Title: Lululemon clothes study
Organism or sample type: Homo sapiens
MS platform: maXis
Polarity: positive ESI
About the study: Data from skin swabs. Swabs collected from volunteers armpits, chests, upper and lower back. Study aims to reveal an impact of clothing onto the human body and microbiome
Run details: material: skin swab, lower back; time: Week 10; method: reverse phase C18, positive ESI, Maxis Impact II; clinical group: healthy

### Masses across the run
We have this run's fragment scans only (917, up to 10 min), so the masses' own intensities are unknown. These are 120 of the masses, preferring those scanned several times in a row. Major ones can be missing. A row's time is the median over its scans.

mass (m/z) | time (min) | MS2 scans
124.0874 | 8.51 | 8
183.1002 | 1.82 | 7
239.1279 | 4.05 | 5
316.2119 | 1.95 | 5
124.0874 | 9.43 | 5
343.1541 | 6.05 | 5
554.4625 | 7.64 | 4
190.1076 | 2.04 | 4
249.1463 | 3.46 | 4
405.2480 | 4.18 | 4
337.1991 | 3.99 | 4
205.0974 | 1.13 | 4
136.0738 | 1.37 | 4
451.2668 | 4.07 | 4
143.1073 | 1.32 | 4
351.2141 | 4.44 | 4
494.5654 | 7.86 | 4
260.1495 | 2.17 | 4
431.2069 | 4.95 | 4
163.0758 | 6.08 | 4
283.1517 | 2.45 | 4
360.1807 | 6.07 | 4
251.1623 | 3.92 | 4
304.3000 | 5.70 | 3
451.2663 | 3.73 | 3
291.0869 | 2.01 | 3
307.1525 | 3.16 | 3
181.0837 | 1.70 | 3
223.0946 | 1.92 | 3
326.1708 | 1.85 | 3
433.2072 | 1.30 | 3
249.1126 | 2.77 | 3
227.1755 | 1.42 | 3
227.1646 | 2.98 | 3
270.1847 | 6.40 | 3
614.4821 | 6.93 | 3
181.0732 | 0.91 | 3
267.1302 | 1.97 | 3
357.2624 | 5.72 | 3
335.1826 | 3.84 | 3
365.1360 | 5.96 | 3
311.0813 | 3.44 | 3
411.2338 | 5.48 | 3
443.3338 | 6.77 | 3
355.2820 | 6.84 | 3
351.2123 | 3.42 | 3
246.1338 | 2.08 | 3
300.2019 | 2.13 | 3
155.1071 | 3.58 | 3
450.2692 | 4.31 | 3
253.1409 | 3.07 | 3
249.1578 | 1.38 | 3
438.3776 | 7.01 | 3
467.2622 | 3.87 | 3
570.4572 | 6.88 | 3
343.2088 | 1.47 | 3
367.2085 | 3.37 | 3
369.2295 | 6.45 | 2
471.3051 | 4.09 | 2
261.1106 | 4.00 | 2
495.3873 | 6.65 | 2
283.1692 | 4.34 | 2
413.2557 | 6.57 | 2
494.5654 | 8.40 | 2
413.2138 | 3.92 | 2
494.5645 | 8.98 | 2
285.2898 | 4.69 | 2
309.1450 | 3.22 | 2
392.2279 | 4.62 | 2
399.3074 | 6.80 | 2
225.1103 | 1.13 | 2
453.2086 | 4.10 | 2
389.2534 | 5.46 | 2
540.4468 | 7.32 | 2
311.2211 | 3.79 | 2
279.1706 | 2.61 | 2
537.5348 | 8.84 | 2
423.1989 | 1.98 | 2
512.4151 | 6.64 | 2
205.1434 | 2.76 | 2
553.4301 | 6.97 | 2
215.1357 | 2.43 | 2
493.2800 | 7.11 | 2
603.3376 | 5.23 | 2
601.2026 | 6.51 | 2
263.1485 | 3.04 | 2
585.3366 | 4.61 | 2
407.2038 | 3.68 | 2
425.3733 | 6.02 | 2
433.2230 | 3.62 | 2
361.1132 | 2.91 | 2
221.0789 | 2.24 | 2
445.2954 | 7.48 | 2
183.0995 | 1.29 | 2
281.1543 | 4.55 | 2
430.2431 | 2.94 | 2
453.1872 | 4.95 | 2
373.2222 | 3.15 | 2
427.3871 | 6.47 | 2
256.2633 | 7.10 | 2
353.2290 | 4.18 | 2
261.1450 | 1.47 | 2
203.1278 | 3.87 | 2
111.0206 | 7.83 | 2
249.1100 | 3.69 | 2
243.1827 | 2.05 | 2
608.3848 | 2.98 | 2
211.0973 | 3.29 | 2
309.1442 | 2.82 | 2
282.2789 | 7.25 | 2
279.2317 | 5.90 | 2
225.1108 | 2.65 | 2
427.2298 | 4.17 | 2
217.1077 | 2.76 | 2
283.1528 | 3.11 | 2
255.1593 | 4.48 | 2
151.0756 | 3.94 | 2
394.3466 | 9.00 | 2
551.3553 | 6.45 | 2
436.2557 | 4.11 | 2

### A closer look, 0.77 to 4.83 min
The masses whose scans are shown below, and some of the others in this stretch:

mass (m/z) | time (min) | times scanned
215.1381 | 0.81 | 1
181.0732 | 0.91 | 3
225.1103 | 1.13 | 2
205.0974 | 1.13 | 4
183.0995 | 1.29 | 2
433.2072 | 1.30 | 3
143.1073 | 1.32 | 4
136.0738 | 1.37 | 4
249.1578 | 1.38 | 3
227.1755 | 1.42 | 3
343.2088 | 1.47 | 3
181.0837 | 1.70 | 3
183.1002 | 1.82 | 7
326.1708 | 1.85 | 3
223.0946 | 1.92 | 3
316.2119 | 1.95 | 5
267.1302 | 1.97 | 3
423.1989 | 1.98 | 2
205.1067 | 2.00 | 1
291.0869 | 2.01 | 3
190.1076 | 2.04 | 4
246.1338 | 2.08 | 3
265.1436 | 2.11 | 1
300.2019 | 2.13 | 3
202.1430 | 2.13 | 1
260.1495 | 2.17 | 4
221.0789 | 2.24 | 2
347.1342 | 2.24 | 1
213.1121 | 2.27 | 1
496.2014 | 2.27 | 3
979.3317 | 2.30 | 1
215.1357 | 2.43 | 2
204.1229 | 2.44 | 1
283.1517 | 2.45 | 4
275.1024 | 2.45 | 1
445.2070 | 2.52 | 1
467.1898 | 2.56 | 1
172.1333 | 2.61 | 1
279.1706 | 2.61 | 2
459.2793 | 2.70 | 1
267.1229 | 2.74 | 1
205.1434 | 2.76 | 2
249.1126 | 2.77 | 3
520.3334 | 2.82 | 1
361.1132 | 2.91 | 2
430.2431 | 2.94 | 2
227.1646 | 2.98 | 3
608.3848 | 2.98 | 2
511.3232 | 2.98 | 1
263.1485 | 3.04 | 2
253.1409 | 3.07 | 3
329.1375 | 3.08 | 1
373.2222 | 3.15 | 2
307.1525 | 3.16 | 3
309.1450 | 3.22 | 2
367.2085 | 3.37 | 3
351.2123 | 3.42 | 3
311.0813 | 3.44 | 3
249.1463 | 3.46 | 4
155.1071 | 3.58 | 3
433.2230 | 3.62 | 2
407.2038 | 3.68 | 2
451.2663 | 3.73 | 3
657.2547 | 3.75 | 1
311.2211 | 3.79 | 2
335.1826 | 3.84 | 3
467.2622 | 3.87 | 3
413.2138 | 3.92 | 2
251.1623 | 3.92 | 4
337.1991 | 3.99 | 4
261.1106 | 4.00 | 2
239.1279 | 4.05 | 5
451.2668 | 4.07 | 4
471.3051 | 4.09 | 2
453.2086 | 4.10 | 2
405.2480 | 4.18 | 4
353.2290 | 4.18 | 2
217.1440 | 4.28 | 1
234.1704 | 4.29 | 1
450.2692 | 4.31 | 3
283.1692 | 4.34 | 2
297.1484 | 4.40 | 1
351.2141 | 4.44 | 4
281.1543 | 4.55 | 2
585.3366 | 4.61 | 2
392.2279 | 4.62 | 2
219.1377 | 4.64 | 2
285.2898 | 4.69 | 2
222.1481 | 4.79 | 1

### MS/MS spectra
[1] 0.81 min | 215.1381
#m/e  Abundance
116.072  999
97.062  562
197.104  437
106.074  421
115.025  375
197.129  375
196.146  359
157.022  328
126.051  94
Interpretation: Mass differences fit H2O to 197.129. Fragments with one fitting formula: 116.072 C5H10NO2+.

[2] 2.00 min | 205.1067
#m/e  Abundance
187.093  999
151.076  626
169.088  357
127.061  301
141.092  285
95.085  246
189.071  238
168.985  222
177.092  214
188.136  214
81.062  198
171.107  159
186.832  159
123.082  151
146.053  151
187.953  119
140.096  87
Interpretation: Ion formula C9H17O5+; adduct and structure open. This scan alone may not settle the call.

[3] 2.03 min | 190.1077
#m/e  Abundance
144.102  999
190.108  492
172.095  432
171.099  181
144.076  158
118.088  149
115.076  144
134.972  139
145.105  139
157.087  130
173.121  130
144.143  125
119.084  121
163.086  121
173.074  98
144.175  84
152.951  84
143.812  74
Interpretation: Ion formula C8H16NO4+; adduct and structure open. Estimated probability 0.97.
Annotated peaks:
- 115.076 C6H11O2+ loss of C2H5NO2
- 118.088 C5H12NO2+ loss of C3H4O2
- 144.102 C7H14NO2+ loss of CH2O2
- 172.095 C8H14NO3+ loss of H2O
- 190.108 C8H16NO4+ precursor

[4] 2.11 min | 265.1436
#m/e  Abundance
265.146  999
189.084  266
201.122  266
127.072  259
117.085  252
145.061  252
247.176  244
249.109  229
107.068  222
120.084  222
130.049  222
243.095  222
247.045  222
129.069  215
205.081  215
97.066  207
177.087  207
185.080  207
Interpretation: Ion formula probably C15H21O4+. Much of the strong signal is not assigned to this ion.

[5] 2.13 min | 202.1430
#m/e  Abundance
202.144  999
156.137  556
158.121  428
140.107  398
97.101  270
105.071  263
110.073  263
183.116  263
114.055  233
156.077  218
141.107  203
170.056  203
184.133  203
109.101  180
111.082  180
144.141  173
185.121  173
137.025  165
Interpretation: Ion formula C10H20NO3+; adduct and structure open. Estimated probability 0.93.
Annotated peaks:
- 97.101 C7H13+ loss of C3H7NO3
- 105.071 C8H9+
- 109.101 C8H13+ loss of C2H7NO3
- 111.082 C7H11O+ loss of C3H9NO2
- 114.055 C5H8NO2+ loss of C5H12O
- 140.107 C8H14NO+ loss of C2H6O2
- 156.137 C9H18NO+ loss of CH2O2
- 184.133 C10H18NO2+ loss of H2O
- 202.144 C10H20NO3+ precursor

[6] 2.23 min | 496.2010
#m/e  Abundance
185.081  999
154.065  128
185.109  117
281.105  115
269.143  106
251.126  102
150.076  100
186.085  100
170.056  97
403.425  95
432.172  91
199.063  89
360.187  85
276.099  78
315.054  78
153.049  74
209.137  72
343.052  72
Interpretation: [M+NH4]+ of C20H30O13; a weak lead is Kelampayoside A, COc1cc(OC2OC(COC3OCC(O)(CO)C3O)C(O)C(O)C2O)cc(OC)c1OC or something close to it. Estimated probability 0.57.
Annotated peaks:
- 150.076 C5H12NO4+
- 154.065 C11H8N+
- 185.081 C9H13O4+
- 209.137 C9H21O5+
- 251.126 C14H19O4+
- 315.054 C9H15O12+ loss of C11H19NO
- 343.052 C10H15O13+ loss of C10H19N
- 360.187 C13H30NO10+ loss of C7H4O3
- 432.172 C15H30NO13+ loss of C5H4

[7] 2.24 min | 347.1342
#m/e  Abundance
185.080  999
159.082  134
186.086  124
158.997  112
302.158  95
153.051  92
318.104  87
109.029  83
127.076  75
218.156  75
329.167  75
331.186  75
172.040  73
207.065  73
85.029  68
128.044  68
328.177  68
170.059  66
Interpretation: Ion formula probably C15H23O9+. Estimated probability 0.54.
Annotated peaks:
- 85.029 C4H5O2+
- 109.029 C6H5O2+
- 127.076 C7H11O2+
- 159.082 C11H11O+
- 185.080 C9H13O4+ loss of C6H10O5

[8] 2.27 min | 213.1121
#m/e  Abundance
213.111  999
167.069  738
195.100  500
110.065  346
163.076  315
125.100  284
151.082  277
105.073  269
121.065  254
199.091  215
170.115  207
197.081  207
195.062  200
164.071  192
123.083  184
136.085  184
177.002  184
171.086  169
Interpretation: Ion C11H17O4+, likely [M+H]+ of C11H16O4; structure open.

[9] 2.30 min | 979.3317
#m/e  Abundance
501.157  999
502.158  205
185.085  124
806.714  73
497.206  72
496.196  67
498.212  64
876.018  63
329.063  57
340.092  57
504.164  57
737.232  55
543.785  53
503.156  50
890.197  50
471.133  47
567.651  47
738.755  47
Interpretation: Elutes with scan 6, and together they fit one molecule, C20H30O13, as [M+NH4]+ there and [2M+Na]+ here. That would make the ion C40H60NaO26+.

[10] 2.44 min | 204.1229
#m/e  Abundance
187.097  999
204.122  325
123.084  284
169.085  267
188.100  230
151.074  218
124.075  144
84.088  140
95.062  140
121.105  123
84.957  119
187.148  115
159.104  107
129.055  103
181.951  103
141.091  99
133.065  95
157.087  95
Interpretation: Ion C9H18NO4+, likely [M+NH4]+ of C9H14O4; structure open. Estimated probability 0.92.
Ranked candidates for C9H14O4 [M+NH4]+:
- 5-(2-Methylpropyl)tetrahydro-2-oxo-3-furancarboxylic acid, CC(C)CC1CC(C(=O)O)C(=O)O1 0.12
- 5-Butyltetrahydro-2-oxo-3-furancarboxylic acid, CCCCC1CC(C(=O)O)C(=O)O1 0.05
- 3-(Carboxymethyl)-2,2-dimethylcyclobutanecarboxylic acid, CC1(C)C(CC(=O)O)CC1C(=O)O 0.03
- 4-butyl-5-oxooxolane-2-carboxylic acid, CCCCC1CC(C(=O)O)OC1=O 0.03
- something else 0.77
Annotated peaks:
- 129.055 C6H9O3+ loss of C3H9NO
- 133.065 C9H9O+
- 141.091 C8H13O2+ loss of CH5NO2
- 151.074 C9H11O2+ loss of 2 H2O + NH3
- 157.087 C8H13O3+ loss of CH5NO
- 169.085 C9H13O3+ loss of H2O + NH3
- 187.097 C9H15O4+ loss of NH3
- 204.122 C9H18NO4+ precursor

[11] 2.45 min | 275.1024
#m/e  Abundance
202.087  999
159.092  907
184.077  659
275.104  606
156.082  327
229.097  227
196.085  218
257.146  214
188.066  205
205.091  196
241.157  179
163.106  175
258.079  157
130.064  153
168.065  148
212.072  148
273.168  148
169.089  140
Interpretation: Level 4: C14H14N2O4 | [M+H]+.
Annotated peaks:
- 130.064 C9H8N+ loss of C5H7NO4
- 156.082 C11H10N+ loss of C3H5NO4
- 159.092 C10H11N2+ loss of C4H4O4
- 168.065 C8H10NO3+ loss of C6H5NO
- 184.077 C12H10NO+ loss of C2H5NO3
- 202.087 C12H12NO2+ loss of C2H3NO2
- 212.072 C13H10NO2+ loss of CH5NO2
- 229.097 C13H13N2O2+ loss of CH2O2
- 258.079 C14H12NO4+ loss of NH3
- 275.104 C14H15N2O4+ precursor

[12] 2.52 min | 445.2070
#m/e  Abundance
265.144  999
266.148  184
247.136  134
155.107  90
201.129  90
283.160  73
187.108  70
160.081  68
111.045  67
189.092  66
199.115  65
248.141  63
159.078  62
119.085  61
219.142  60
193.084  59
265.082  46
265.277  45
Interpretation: Ion C21H33O10+, likely [M+H]+ of C21H32O10; structure open. Estimated probability 0.90.
Ranked candidates for C21H32O10 [M+H]+:
- dihydrophaseic acid 4-O-glucoside, CC(C=CC1(O)C2(C)COC1(C)CC(OC1OC(CO)C(O)C(O)C1O)C2)=CC(=O)O 0.43
- something else 0.57
Annotated peaks:
- 111.045 C6H7O2+
- 119.085 C9H11+
- 155.107 C9H15O2+
- 189.092 C12H13O2+
- 193.084 C11H13O3+
- 201.129 C14H17O+
- 265.144 C15H21O4+ loss of C6H12O6

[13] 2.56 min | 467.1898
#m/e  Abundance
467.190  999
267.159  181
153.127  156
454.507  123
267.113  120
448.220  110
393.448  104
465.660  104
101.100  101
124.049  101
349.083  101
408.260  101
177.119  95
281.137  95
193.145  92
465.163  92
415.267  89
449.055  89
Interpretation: Elutes with scan 12, and the two masses fit one molecule, C21H32O10, as [M+H]+ there and [M+Na]+ here. [M+Na]+ of C21H32O10; a weak lead is dihydrophaseic acid 4-O-glucoside, CC(C=CC1(O)C2(C)COC1(C)CC(OC1OC(CO)C(O)C(O)C1O)C2)=CC(=O)O or something close to it. Another ion of the same compound would help confirm this. Estimated probability 0.53.
Annotated peaks:
- 153.127 C10H17O+
- 193.145 C9H21O4+
- 467.190 C21H32NaO10+ precursor

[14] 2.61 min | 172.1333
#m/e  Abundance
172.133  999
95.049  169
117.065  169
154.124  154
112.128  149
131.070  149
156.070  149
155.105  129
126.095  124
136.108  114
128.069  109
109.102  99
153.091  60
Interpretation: Ion C9H18NO2+, likely [M+H]+ of C9H17NO2; structure open.

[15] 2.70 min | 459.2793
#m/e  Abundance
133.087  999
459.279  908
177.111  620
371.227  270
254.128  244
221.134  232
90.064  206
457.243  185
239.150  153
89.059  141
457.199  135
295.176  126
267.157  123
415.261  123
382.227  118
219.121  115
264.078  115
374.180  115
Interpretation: [M+H]+ of C20H42O11, probably decaethylene glycol, OCCOCCOCCOCCOCCOCCOCCOCCOCCOCCO. Estimated probability 0.84. Class: Organooxygen compounds.
Ranked candidates for C20H42O11 [M+H]+:
- decaethylene glycol, OCCOCCOCCOCCOCCOCCOCCOCCOCCOCCO 0.84
- something else 0.16
Annotated peaks:
- 89.059 C4H9O2+ from *CCOCCO
- 133.087 C6H13O3+ from *CCOCCOCCO
- 177.111 C8H17O4+ from *CCOCCOCCOCCO
- 219.121 C10H19O5+
- 221.134 C17H17+
- 239.150 C10H23O6+ from *OCCOCCOCCOCCOCCO
- 295.176 C13H27O7+ from *COCCOCCOCCOCCOCCOCCO
- 371.227 C16H35O9+ from *OCCOCCOCCOCCOCCOCCOCCOCCO
- 459.279 C20H43O11+ precursor

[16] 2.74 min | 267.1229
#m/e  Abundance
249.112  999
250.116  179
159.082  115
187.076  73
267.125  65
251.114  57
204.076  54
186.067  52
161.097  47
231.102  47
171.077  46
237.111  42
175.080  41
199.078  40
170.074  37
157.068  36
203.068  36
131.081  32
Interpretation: Ion formula C14H19O5+; adduct and structure open. Possibly formed in the source. Estimated probability 1.00.
Annotated peaks:
- 159.082 C11H11O+ loss of C3H8O4
- 161.097 C11H13O+ loss of C3H6O4
- 187.076 C12H11O2+
- 199.078 C13H11O2+
- 231.102 C14H15O3+ loss of 2 H2O
- 237.111 C13H17O4+ loss of CH2O
- 249.112 C14H17O4+ loss of H2O
- 267.125 C14H19O5+ precursor

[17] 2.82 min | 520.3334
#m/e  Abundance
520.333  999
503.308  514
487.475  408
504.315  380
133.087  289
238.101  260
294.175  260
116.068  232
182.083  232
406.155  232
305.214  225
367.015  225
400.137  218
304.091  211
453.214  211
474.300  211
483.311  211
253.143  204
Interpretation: Ion formula probably C22H50NO12+. This scan alone may not settle the call.

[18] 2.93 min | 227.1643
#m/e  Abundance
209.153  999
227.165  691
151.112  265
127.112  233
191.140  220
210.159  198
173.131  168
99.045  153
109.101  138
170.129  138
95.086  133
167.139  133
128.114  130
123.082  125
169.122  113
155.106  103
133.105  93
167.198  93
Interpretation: Ion formula C13H23O3+; adduct and structure open. Estimated probability 0.99.
Annotated peaks:
- 95.086 C7H11+ loss of C6H12O3
- 99.045 C5H7O2+ loss of C8H16O
- 109.101 C8H13+ loss of C5H10O3
- 123.082 C8H11O+ loss of C5H12O2
- 127.112 C8H15O+ loss of C5H8O2
- 151.112 C10H15O+ loss of C3H8O2
- 155.106 C9H15O2+ loss of C4H8O
- 169.122 C10H17O2+ loss of C3H6O
- 173.131 C13H17+ loss of 3 H2O
- 209.153 C13H21O2+ loss of H2O
- 227.165 C13H23O3+ precursor

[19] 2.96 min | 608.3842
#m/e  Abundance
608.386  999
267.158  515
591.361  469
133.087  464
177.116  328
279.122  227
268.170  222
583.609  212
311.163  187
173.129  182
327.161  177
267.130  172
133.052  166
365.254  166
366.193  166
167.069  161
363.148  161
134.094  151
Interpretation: Mass differences fit NH3 to 591.361. Candidate ion formulas, none certain: C32H54N3O8+ 0.09.

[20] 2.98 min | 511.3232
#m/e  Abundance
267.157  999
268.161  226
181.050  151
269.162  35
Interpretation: Ion formula C26H48NaO8+; adduct and structure open. Estimated probability 0.98.
Annotated peaks:
- 181.050 C9H9O4+

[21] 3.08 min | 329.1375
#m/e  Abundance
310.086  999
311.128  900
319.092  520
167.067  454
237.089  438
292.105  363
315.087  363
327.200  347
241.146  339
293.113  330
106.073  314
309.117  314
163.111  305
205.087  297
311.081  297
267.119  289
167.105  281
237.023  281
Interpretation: Ion formula probably C19H21O5+. Much of the strong signal is not assigned to this ion.

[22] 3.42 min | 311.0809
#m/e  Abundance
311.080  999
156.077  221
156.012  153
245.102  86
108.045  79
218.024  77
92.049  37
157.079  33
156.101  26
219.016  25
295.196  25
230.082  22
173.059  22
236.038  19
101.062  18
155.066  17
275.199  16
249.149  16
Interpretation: Formula C12H14N4O4S, ion [M+H]+. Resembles Sulfadimethoxine (COc1cc(NS(=O)(=O)c2ccc(N)cc2)nc(OC)n1) but not peak for peak; possibly an isomer. The isomer Sulfadoxine (COc1ncnc(NS(=O)(=O)c2ccc(N)cc2)c1OC) fits about as well. Class: Benzenoids / Benzene and substituted derivatives.
Annotated peaks:
- 92.049 C6H6N+
- 108.045 C6H6NO+
- 155.066 C7H11N2S+ loss of C5H4N2O4
- 156.012 C6H6NO2S+ loss of C6H9N3O2
- 156.077 C6H10N3O2+ loss of C6H5NO2S
- 218.024 C6H8N3O4S+ loss of C6H7N
- 236.038 C11H10NO3S+ loss of CH5N3O
- 245.102 C12H13N4O2+ loss of H2O2S
- 311.080 C12H15N4O4S+ precursor

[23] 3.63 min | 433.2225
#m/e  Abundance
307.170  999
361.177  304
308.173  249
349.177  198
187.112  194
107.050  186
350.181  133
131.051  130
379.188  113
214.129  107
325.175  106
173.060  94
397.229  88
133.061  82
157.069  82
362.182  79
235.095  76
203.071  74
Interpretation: Ion C24H33O7+, likely [M+H]+ of C24H32O7; structure open. Estimated probability 0.94.
Annotated peaks:
- 107.050 C7H7O+
- 131.051 C9H7O+
- 173.060 C11H9O2+
- 187.112 C13H15O+
- 203.071 C12H11O3+
- 235.095 C13H15O4+ loss of C11H18O3
- 307.170 C21H23O2+
- 349.177 C23H25O3+
- 361.177 C24H25O3+
- 379.188 C24H27O4+ loss of 3 H2O

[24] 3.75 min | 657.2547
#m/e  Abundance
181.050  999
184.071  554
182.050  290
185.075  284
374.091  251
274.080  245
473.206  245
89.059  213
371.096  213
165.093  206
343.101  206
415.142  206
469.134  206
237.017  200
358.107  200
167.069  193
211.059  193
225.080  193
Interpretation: Fragments with one fitting formula: 89.059 C4H9O2+. Commonly read as 89.059 (polyethylene glycol unit), though other structures fit.

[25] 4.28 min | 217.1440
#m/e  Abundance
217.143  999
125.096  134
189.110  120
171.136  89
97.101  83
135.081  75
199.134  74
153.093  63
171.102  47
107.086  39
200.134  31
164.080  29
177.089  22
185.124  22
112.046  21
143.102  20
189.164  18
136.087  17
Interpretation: Ion formula C11H21O4+; adduct and structure open. Estimated probability 0.98.
Annotated peaks:
- 97.101 C7H13+ loss of C4H8O4
- 107.086 C8H11+
- 125.096 C8H13O+ loss of C3H8O3
- 135.081 C9H11O+
- 153.093 C9H13O2+
- 171.102 C9H15O3+ loss of C2H6O
- 171.136 C10H19O2+ loss of CH2O2
- 189.110 C9H17O4+ loss of C2H4
- 199.134 C11H19O3+ loss of H2O
- 217.143 C11H21O4+ precursor

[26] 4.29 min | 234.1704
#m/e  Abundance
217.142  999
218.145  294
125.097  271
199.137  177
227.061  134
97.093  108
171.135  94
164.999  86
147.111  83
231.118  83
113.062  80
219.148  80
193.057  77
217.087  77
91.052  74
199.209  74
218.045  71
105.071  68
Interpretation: Ion formula probably C11H24NO4+. Estimated probability 0.79.
Annotated peaks:
- 91.052 C7H7+
- 105.071 C8H9+
- 125.097 C8H13O+
- 217.142 C11H21O4+ loss of NH3

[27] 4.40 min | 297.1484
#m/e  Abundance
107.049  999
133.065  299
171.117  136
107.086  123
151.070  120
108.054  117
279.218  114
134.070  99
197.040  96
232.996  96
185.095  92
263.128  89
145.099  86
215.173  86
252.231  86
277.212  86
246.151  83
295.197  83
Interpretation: Ion formula C19H21O3+; adduct and structure open. Estimated probability 0.97.
Annotated peaks:
- 107.049 C7H7O+ loss of C12H14O2
- 107.086 C8H11+ loss of C11H10O3
- 133.065 C9H9O+ loss of C10H12O2
- 171.117 C13H15+ loss of C6H6O3
- 185.095 C13H13O+ loss of C6H8O2

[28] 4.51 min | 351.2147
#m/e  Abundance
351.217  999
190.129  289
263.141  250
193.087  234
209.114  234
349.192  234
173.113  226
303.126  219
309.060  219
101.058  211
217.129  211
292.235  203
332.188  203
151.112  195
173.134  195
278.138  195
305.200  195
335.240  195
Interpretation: Ion formula probably C20H31O5+. This scan alone may not settle the call. Much of the strong signal is not assigned to this ion.

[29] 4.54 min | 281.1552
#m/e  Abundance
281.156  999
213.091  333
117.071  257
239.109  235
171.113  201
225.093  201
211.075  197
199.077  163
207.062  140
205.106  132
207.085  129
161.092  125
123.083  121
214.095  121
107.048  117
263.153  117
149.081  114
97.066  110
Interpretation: Ion formula probably C19H21O2+.

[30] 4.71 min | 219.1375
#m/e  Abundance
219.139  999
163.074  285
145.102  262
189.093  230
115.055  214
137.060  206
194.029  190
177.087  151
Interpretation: Ion formula probably C14H19O2+. Estimated probability 0.65.
Ranked candidates for C14H18O2 [M+H]+:
- 4-(3,3-dimethylpenta-1,4-dienyl)-2-methoxyphenol, C=CC(C)(C)C=Cc1ccc(O)c(OC)c1 0.11
- something else 0.89
Annotated peaks:
- 115.055 C9H7+ loss of C5H12O2
- 137.060 C8H9O2+ loss of C6H10
- 145.102 C11H13+ loss of C3H6O2
- 163.074 C10H11O2+ loss of C4H8
- 189.093 C12H13O2+ loss of C2H6
- 219.139 C14H19O2+ precursor

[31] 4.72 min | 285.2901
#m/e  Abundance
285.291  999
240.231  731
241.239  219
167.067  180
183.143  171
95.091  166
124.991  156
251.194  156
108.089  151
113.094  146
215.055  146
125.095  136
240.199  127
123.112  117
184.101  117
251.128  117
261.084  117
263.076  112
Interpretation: Ion formula C17H37N2O+; adduct and structure open. This scan alone may not settle the call. Much of the strong signal is not assigned to this ion.

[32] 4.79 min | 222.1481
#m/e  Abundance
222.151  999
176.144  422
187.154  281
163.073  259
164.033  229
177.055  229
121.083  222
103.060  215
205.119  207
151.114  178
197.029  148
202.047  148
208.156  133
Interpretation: Ion formula probably C13H20NO2+. This scan alone may not settle the call. Much of the strong signal is not assigned to this ion.

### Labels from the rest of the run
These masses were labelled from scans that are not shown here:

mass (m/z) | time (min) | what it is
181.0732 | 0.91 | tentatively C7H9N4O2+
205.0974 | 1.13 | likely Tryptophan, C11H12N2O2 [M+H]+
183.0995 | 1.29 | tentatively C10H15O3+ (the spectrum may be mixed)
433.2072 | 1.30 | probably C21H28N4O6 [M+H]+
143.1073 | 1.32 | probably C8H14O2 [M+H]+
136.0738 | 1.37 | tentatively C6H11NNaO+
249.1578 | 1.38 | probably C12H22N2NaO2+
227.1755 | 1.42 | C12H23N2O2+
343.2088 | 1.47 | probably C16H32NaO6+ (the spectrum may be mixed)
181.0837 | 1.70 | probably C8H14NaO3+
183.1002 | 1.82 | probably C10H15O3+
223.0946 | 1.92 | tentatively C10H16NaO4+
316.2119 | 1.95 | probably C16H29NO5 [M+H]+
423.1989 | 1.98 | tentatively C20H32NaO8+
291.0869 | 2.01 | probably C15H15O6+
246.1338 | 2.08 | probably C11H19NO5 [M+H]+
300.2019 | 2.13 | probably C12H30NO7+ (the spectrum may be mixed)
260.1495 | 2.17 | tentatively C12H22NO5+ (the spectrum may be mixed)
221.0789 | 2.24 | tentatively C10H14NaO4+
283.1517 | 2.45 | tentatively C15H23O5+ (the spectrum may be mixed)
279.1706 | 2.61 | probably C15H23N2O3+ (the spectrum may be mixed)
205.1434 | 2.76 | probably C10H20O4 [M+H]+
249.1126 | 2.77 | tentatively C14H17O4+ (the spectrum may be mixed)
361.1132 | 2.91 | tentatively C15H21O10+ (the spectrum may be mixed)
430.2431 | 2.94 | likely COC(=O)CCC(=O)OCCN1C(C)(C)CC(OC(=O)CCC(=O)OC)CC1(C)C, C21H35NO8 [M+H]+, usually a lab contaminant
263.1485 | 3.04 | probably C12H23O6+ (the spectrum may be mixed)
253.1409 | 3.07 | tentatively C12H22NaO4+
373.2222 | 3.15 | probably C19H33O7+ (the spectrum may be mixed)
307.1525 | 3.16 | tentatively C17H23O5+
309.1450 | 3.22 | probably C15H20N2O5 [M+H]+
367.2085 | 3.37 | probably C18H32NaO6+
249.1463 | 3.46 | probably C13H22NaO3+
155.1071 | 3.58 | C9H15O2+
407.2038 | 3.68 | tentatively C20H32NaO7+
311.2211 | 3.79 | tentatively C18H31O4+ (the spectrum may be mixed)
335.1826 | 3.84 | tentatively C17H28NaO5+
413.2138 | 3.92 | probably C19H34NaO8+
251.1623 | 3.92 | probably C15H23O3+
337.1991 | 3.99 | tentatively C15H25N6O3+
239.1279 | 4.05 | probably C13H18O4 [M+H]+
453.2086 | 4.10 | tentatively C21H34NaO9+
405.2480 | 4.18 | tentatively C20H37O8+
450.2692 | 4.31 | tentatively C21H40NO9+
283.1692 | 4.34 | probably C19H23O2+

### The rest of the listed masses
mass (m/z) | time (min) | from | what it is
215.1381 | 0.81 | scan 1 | unassigned
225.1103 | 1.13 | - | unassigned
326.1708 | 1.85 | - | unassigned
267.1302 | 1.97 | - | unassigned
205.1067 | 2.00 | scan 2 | probably C9H17O5+
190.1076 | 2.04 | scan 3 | C8H16NO4+
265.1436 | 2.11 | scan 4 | tentatively C15H21O4+ (the spectrum may be mixed)
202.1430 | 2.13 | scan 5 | C10H20NO3+
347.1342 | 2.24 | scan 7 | tentatively C15H23O9+
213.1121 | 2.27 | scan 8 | probably C11H16O4 [M+H]+
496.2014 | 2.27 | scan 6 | tentatively Kelampayoside A or an isomer, C20H30O13 [M+NH4]+
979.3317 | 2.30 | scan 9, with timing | probably [2M+Na]+ of the molecule that gives 496.2014 (tentatively Kelampayoside A or an isomer)
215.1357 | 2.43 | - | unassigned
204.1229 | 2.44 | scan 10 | probably C9H14O4 [M+NH4]+
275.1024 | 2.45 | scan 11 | probably C14H14N2O4 [M+H]+
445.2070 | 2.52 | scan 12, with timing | probably [M+H]+ of the molecule that gives 467.1898 (tentatively dihydrophaseic acid 4-O-glucoside or an isomer)
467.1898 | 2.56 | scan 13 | tentatively dihydrophaseic acid 4-O-glucoside or an isomer, C21H32O10 [M+Na]+
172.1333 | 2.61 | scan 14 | probably C9H17NO2 [M+H]+
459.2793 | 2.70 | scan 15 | likely decaethylene glycol, C20H42O11 [M+H]+, usually a lab contaminant
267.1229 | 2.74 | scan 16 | C14H19O5+
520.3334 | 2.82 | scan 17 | tentatively C22H50NO12+
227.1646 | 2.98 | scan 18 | C13H23O3+
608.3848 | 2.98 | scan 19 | unassigned
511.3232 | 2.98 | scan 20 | C26H48NaO8+
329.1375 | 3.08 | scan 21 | tentatively C19H21O5+ (the spectrum may be mixed)
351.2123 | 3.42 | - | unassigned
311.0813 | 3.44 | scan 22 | tentatively Sulfadimethoxine or an isomer, C12H14N4O4S [M+H]+, often an added standard
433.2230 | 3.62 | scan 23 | probably C24H32O7 [M+H]+
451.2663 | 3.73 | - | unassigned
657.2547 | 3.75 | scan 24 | unassigned
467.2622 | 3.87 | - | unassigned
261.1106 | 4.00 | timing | probably [M+Na]+ of the molecule that gives 239.1279 (C13H18O4)
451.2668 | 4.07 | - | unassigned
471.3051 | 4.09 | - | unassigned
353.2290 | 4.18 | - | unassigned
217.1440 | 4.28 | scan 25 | C11H21O4+
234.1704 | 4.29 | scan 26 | tentatively C11H24NO4+
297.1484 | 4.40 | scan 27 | C19H21O3+
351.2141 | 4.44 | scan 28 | tentatively C20H31O5+ (the spectrum may be mixed)
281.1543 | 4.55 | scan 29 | tentatively C19H21O2+
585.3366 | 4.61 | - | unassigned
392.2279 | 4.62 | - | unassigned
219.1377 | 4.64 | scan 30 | tentatively C14H19O2+
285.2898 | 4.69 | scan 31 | probably C17H37N2O+ (the spectrum may be mixed)
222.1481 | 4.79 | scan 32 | tentatively C13H20NO2+ (the spectrum may be mixed)

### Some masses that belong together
- At 2.27 min, 2 masses probably come from one molecule, tentatively Kelampayoside A or an isomer (C20H30O13): 496.2014 [M+NH4]+ and 979.3317 [2M+Na]+.
- At 2.56 min, 2 masses probably come from one molecule, tentatively dihydrophaseic acid 4-O-glucoside or an isomer (C21H32O10): 467.1898 [M+Na]+ and 445.2070 [M+H]+.
- At 4.05 min, 2 masses probably come from one molecule, C13H18O4: 239.1279 [M+H]+ and 261.1106 [M+Na]+.